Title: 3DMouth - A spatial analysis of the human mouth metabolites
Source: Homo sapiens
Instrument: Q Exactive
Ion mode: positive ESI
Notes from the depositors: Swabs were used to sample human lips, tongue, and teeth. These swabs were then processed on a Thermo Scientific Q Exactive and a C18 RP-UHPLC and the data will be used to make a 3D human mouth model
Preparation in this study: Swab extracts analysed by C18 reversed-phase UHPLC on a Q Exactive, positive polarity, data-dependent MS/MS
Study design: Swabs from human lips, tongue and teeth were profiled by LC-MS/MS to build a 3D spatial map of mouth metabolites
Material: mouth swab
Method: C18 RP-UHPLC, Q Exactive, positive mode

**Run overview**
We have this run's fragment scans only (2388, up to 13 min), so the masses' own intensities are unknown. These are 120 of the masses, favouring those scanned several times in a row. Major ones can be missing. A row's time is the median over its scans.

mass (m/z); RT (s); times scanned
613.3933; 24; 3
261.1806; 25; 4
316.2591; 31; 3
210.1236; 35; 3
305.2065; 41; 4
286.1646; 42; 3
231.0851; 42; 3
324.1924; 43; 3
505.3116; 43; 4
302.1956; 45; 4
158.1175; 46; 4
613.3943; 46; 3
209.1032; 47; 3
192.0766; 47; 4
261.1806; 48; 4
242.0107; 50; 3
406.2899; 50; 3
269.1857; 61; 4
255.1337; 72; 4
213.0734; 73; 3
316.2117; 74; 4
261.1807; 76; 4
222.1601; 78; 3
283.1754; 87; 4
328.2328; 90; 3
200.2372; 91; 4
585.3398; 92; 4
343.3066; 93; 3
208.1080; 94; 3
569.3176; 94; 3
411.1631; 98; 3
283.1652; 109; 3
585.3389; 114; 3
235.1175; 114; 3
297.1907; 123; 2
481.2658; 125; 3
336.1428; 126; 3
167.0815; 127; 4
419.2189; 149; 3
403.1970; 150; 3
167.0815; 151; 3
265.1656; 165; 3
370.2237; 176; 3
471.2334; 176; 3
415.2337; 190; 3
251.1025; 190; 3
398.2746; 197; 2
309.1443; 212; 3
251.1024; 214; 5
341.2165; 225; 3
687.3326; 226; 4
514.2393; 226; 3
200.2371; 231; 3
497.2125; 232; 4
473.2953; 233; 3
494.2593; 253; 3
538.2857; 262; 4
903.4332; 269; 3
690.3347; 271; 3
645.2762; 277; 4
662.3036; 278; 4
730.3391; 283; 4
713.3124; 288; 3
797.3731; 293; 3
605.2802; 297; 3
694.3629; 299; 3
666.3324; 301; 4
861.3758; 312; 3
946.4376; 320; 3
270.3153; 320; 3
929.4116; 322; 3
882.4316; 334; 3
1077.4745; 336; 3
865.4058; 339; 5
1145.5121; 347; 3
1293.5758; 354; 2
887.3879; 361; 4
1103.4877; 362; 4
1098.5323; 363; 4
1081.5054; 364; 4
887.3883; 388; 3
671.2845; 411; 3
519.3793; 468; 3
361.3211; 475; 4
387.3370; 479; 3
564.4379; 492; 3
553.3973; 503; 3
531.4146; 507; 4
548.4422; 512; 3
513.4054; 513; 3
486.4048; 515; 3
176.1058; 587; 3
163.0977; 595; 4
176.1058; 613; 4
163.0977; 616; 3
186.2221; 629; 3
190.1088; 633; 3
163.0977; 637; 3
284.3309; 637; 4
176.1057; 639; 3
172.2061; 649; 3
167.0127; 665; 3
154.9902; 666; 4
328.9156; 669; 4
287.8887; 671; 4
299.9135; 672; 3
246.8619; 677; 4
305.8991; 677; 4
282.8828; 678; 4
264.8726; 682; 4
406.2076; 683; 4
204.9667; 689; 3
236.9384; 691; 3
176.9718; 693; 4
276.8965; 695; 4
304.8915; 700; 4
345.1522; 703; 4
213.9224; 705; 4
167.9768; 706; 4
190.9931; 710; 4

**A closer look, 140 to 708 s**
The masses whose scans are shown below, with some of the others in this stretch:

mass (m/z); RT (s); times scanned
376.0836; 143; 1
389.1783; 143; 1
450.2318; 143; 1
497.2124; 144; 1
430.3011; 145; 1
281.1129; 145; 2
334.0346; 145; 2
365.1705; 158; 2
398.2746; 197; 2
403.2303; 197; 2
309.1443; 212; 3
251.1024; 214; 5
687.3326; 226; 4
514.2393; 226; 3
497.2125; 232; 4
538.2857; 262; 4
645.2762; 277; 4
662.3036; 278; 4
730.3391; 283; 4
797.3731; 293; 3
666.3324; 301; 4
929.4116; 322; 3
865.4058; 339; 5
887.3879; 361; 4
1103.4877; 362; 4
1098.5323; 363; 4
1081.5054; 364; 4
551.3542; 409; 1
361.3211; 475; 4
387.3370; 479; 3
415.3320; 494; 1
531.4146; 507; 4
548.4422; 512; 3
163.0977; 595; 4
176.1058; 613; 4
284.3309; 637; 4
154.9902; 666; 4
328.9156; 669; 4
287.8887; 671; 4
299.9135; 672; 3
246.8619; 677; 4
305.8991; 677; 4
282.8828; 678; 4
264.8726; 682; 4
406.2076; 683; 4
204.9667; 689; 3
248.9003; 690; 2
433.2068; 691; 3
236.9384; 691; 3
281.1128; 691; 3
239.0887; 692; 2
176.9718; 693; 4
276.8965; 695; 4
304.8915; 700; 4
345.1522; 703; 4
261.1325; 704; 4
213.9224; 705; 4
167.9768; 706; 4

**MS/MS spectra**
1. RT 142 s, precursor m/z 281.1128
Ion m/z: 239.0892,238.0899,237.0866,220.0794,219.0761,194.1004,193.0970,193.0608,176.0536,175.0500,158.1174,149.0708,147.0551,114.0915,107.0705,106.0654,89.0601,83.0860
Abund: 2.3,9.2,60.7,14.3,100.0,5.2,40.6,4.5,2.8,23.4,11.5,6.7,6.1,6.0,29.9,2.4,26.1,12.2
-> By mass alone: 107.0705 C4H11O3+, 89.0601 C4H9O2+, 83.0860 C6H11+. Formula candidates: C13H17N2O5+, score 0.36. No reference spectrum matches.

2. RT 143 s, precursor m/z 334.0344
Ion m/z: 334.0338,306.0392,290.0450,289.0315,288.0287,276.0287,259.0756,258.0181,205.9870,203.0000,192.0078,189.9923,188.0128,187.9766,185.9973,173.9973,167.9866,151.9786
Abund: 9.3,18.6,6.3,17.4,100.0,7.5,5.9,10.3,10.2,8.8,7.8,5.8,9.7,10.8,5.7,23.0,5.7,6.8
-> Probably not a sample metabolite as such: iron adduct ion, FeC11H18O8+.

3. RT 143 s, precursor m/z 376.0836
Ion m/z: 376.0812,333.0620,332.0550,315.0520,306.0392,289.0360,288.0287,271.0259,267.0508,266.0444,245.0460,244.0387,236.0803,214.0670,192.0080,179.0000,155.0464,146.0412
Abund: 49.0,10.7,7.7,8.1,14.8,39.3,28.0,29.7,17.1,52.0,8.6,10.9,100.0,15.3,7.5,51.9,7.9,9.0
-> Mass differences fit C5H8O4 to 244.0387. Formula candidates: C16H19NNaO6S+, score 0.13. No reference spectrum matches.

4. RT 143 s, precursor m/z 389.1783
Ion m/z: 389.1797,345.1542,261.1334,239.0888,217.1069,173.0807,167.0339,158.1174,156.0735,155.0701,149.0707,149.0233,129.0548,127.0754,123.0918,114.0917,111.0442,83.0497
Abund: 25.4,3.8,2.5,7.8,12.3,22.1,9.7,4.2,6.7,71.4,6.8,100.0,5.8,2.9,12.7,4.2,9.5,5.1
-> Tentatively 1,4,7,14,17-pentaoxacyclotricosane-8,13,18,23-tetrone, O=C1CCCCC(=O)OCCOC(=O)CCCCC(=O)OCCOCCO1 (C18H28O9, [M+H]+).
Annotated peaks: m/z 389.1797 precursor; m/z 217.1069 C10H17O5+ (loss of C8H12O4); m/z 167.0339 C8H7O4+; m/z 149.0233 C8H5O3+; m/z 129.0548 C6H9O3+; m/z 111.0442 C6H7O2+; m/z 83.0497 C5H7O+
Ranked candidates for C18H28O9 [M+H]+: 1,4,7,14,17-pentaoxacyclotricosane-8,13,18,23-tetrone, O=C1CCCCC(=O)OCCOC(=O)CCCCC(=O)OCCOCCO1: 63%; something else: 37%

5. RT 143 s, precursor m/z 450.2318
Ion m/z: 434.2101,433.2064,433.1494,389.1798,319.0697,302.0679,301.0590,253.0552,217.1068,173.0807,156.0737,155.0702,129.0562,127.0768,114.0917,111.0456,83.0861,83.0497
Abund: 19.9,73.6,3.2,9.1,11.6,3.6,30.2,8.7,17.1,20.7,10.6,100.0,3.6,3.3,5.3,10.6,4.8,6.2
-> Likely formula C20H32O10 ([M+NH4]+, ion C20H36NO10+). A better scan would help confirm this.
Annotated peaks: m/z 433.2064 C20H33O10+ (loss of NH3); m/z 389.1798 C18H29O9+ (loss of C2H7NO); m/z 253.0552 C8H13O9+ (loss of C12H23NO); m/z 217.1068 C10H17O5+; m/z 111.0456 C6H7O2+; m/z 83.0861 C6H11+; m/z 83.0497 C5H7O+
Ranked candidates for C20H32O10 [M+NH4]+: 1,4,7,14,17,20-hexaoxacyclohexacosane-8,13,21,26-tetrone, O=C1CCCCC(=O)OCCOCCOC(=O)CCCCC(=O)OCCOCCO1: 40%; something else: 60%

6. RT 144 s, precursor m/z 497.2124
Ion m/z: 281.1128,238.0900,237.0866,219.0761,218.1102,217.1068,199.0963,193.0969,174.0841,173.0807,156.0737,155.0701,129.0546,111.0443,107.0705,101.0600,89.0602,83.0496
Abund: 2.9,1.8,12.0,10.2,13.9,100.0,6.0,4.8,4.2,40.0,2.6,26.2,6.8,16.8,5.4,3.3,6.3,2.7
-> Probably not a sample metabolite as such: magnesium adduct ion, MgC17H37N4O9S+. A better scan would help confirm this.

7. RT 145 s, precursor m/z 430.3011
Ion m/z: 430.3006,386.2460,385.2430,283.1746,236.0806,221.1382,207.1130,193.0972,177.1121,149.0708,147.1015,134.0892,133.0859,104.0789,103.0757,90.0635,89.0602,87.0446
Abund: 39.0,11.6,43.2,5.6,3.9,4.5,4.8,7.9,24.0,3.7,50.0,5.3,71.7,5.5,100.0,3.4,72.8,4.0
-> Mass differences fit C2H7N to 385.2430. By mass alone: 89.0602 C4H9O2+. No confident formula. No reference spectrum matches.

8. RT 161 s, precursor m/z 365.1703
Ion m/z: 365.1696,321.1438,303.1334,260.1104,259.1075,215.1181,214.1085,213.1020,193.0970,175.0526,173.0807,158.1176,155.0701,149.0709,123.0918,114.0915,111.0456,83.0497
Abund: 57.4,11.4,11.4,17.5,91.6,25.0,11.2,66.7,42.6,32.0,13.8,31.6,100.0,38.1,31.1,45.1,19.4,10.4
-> The ion is C18H25N2O6+.
Annotated peaks: m/z 365.1696 precursor; m/z 321.1438 C16H21N2O5+ (loss of C2H4O); m/z 303.1334 C16H19N2O4+ (loss of C2H6O2); m/z 259.1075 C14H15N2O3+ (loss of C4H10O3); m/z 215.1181 C13H15N2O+ (loss of C5H10O5); m/z 214.1085 C10H16NO4+ (loss of C8H9NO2); m/z 213.1020 C13H13N2O+ (loss of C5H12O5); m/z 193.0970 C10H13N2O2+ (loss of C8H12O4); m/z 158.1176 C8H16NO2+; m/z 149.0709 C8H9N2O+; m/z 123.0918 C7H11N2+; m/z 114.0915 C6H12NO+; m/z 111.0456 C6H7O2+; m/z 83.0497 C5H7O+

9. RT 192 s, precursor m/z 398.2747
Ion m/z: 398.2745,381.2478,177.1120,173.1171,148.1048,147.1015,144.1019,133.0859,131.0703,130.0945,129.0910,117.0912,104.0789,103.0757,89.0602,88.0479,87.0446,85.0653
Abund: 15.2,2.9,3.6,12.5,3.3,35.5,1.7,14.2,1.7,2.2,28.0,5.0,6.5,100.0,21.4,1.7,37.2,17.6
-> Tentatively C=CCOCCOCCOCCOCCOCCOCCOCCOC (C18H36O8, [M+NH4]+). Class: Organooxygen compounds.
Annotated peaks: m/z 398.2745 precursor; m/z 173.1171 C9H17O3+; m/z 147.1015 C7H15O3+; m/z 133.0859 C6H13O3+; m/z 129.0910 C7H13O2+; m/z 117.0912 C6H13O2+; m/z 103.0757 C5H11O2+; m/z 89.0602 C4H9O2+; m/z 87.0446 C4H7O2+; m/z 85.0653 C5H9O+
Ranked candidates for C18H36O8 [M+NH4]+: C=CCOCCOCCOCCOCCOCCOCCOCCOC: 69%; something else: 31%

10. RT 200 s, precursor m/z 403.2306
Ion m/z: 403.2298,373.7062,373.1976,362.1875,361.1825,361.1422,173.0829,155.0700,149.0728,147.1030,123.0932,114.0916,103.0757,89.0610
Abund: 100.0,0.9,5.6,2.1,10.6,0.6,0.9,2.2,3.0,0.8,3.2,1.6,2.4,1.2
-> Comes out with scan 9, and together they fit one molecule, C18H36O8, as [M+NH4]+ there and [M+Na]+ here. The ion is then C18H36NaO8+.
Annotated peaks: m/z 403.2298 precursor; m/z 361.1825 C15H30NaO8+ (loss of C3H6); m/z 147.1030 C7H15O3+; m/z 103.0757 C5H11O2+; m/z 89.0610 C4H9O2+

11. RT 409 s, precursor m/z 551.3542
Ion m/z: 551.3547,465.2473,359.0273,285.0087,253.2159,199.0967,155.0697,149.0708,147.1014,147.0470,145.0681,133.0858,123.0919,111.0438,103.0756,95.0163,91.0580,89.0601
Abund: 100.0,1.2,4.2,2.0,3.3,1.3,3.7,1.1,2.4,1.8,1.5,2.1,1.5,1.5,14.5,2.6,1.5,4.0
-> Likely formula C29H52O8 ([M+Na]+, ion C29H52NaO8+).
Annotated peaks: m/z 551.3547 precursor; m/z 465.2473 C23H38NaO8+ (loss of C6H14); m/z 199.0967 C10H15O4+; m/z 147.1014 C7H15O3+; m/z 111.0438 C6H7O2+; m/z 103.0756 C5H11O2+

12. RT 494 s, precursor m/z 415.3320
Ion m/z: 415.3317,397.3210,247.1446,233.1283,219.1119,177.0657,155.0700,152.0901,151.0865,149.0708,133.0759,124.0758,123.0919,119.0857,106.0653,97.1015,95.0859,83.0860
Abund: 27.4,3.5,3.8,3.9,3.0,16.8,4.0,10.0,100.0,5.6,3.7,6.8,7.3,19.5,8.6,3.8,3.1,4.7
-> Likely formula C26H42N2O2 ([M+H]+, ion C26H43N2O2+). Class: Benzene and substituted derivatives.
Annotated peaks: m/z 415.3317 precursor; m/z 177.0657 C9H9N2O2+; m/z 151.0865 C8H11N2O+; m/z 149.0708 C8H9N2O+; m/z 124.0758 C7H10NO+; m/z 123.0919 C7H11N2+; m/z 119.0857 C9H11+; m/z 106.0653 C7H8N+; m/z 83.0860 C6H11+

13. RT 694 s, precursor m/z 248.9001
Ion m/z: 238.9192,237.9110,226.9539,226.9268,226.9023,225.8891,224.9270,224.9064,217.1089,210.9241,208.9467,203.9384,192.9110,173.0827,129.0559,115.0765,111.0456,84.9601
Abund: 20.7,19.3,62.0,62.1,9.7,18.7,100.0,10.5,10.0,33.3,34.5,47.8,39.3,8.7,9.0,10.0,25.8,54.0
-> Likely inorganic or metal-containing ion.

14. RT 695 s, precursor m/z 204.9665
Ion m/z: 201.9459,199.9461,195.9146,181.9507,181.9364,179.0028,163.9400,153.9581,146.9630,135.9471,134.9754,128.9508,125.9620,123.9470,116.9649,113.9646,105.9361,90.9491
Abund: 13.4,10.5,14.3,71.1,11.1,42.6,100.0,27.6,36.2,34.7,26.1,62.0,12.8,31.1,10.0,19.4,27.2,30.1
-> Likely inorganic or metal-containing ion.

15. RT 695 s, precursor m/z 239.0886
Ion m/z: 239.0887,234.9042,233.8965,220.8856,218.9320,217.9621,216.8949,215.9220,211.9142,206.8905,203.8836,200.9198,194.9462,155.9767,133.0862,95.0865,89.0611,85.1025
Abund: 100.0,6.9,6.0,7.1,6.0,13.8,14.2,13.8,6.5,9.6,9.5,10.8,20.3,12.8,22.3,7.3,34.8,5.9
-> Likely inorganic or metal-containing ion. A better scan would help confirm this.

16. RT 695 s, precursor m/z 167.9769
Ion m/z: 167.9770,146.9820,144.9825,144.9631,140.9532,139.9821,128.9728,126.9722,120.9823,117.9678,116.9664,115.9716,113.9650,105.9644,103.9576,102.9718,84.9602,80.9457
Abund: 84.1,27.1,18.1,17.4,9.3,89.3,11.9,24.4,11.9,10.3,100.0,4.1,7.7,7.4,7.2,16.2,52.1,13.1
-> Likely inorganic or metal-containing ion.

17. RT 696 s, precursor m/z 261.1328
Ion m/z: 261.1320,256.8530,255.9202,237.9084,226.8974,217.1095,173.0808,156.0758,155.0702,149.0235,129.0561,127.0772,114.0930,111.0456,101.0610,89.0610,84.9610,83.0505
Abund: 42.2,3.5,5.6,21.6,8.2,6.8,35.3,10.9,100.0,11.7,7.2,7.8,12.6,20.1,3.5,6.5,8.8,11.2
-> Probably not a sample metabolite as such: magnesium adduct ion, MgC12H19N3O2+.

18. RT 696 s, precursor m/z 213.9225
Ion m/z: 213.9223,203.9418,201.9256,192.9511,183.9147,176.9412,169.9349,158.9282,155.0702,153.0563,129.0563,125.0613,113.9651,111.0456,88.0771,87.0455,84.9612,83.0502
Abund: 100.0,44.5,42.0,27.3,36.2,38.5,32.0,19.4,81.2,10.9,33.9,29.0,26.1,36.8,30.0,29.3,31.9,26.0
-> Probably not a sample metabolite as such: iron adduct ion, FeC5H3N2O2Cl+.

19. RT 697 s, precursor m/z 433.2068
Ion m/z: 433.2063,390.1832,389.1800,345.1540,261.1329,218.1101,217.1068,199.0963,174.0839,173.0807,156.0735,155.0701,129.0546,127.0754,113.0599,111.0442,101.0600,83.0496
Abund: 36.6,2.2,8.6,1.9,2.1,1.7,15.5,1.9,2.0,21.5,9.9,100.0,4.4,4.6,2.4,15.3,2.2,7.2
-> Tentatively 1,4,7,14,17,20-hexaoxacyclohexacosane-8,13,21,26-tetrone, O=C1CCCCC(=O)OCCOCCOC(=O)CCCCC(=O)OCCOCCO1 (C20H32O10, [M+H]+). Class: Carboxylic acids and derivatives.
Annotated peaks: m/z 433.2063 precursor; m/z 389.1800 C18H29O9+ (loss of C2H4O); m/z 217.1068 C10H17O5+; m/z 129.0546 C6H9O3+; m/z 127.0754 C7H11O2+; m/z 111.0442 C6H7O2+; m/z 83.0496 C5H7O+
Ranked candidates for C20H32O10 [M+H]+: 1,4,7,14,17,20-hexaoxacyclohexacosane-8,13,21,26-tetrone, O=C1CCCCC(=O)OCCOCCOC(=O)CCCCC(=O)OCCOCCO1: 67%; something else: 33%

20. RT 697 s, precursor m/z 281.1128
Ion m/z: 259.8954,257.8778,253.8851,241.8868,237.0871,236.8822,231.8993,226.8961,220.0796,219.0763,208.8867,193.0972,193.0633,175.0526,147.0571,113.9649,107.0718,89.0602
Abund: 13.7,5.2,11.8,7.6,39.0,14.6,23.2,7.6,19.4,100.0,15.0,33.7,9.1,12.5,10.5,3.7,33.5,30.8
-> By mass alone: 89.0602 C4H9O2+. Formula candidates: C13H17N2O5+, score 0.29; C11H22O6P+, score 0.10. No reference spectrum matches.

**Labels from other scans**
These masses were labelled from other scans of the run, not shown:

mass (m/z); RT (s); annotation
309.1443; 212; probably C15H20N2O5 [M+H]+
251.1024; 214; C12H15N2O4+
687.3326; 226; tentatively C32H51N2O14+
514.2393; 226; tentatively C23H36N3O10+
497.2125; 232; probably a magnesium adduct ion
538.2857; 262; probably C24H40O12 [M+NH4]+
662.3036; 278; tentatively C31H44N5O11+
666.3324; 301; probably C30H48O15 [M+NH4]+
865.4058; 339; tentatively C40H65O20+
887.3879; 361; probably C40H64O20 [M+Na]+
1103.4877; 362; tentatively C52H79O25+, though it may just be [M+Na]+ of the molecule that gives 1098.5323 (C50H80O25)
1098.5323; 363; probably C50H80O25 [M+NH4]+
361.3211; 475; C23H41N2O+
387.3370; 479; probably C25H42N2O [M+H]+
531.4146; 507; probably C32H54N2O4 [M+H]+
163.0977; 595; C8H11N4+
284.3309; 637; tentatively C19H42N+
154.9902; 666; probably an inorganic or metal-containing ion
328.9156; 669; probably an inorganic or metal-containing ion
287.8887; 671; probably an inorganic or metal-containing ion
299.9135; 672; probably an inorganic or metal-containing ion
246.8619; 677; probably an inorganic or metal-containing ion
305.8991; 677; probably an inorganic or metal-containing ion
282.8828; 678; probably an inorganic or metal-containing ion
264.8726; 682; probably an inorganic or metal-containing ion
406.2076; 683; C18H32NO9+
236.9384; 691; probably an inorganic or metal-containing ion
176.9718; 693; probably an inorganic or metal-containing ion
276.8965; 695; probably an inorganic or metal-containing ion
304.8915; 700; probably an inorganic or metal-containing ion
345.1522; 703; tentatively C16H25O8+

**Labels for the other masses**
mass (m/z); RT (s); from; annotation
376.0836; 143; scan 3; not assigned
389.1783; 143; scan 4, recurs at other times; tentatively 1,4,7,14,17-pentaoxacyclotricosane-8,13,18,23-tetrone, C18H28O9 [M+H]+, usually a lab contaminant (perhaps background, or a peak's tail)
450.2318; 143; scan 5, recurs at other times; probably C20H32O10 [M+NH4]+ (perhaps background, or a peak's tail)
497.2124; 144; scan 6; probably a magnesium adduct ion
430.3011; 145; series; likely an ethoxylated polymer, one of a series with steps of C2H4O
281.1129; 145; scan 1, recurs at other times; not assigned (perhaps background, or a peak's tail)
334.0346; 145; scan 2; probably an iron adduct ion
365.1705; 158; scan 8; C18H25N2O6+
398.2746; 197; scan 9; tentatively C=CCOCCOCCOCCOCCOCCOCCOCCOC, C18H36O8 [M+NH4]+, usually a lab contaminant
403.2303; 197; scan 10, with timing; probably [M+Na]+ of the molecule that gives 398.2746 (tentatively C=CCOCCOCCOCCOCCOCCOCCOCCOC), usually a lab contaminant
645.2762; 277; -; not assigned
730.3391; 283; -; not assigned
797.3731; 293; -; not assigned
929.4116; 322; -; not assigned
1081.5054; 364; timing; probably [M+H]+ of the molecule that gives 1098.5323 (C50H80O25)
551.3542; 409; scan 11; probably C29H52O8 [M+Na]+
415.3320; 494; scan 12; probably C26H42N2O2 [M+H]+
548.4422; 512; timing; probably [M+NH4]+ of the molecule that gives 531.4146 (C32H54N2O4)
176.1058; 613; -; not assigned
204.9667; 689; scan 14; probably an inorganic or metal-containing ion
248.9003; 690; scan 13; probably an inorganic or metal-containing ion
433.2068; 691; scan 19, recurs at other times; tentatively 1,4,7,14,17,20-hexaoxacyclohexacosane-8,13,21,26-tetrone, C20H32O10 [M+H]+, usually a lab contaminant (perhaps background, or a peak's tail)
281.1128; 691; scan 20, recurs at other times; not assigned (perhaps background, or a peak's tail)
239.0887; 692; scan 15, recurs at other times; probably an inorganic or metal-containing ion (perhaps background, or a peak's tail)
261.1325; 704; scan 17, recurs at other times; probably a magnesium adduct ion (perhaps background, or a peak's tail)
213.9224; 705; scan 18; probably an iron adduct ion
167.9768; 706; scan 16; probably an inorganic or metal-containing ion

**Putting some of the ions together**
- At 197 s, 2 masses probably come from one molecule, tentatively C=CCOCCOCCOCCOCCOCCOCCOCCOC (C18H36O8), usually a lab contaminant: 398.2746 [M+NH4]+ and 403.2303 [M+Na]+.
- At 363 s, 2 masses probably come from one molecule, C50H80O25: 1098.5323 [M+NH4]+ and 1081.5054 [M+H]+.
- At 507 s, 2 masses probably come from one molecule, C32H54N2O4: 531.4146 [M+H]+ and 548.4422 [M+NH4]+.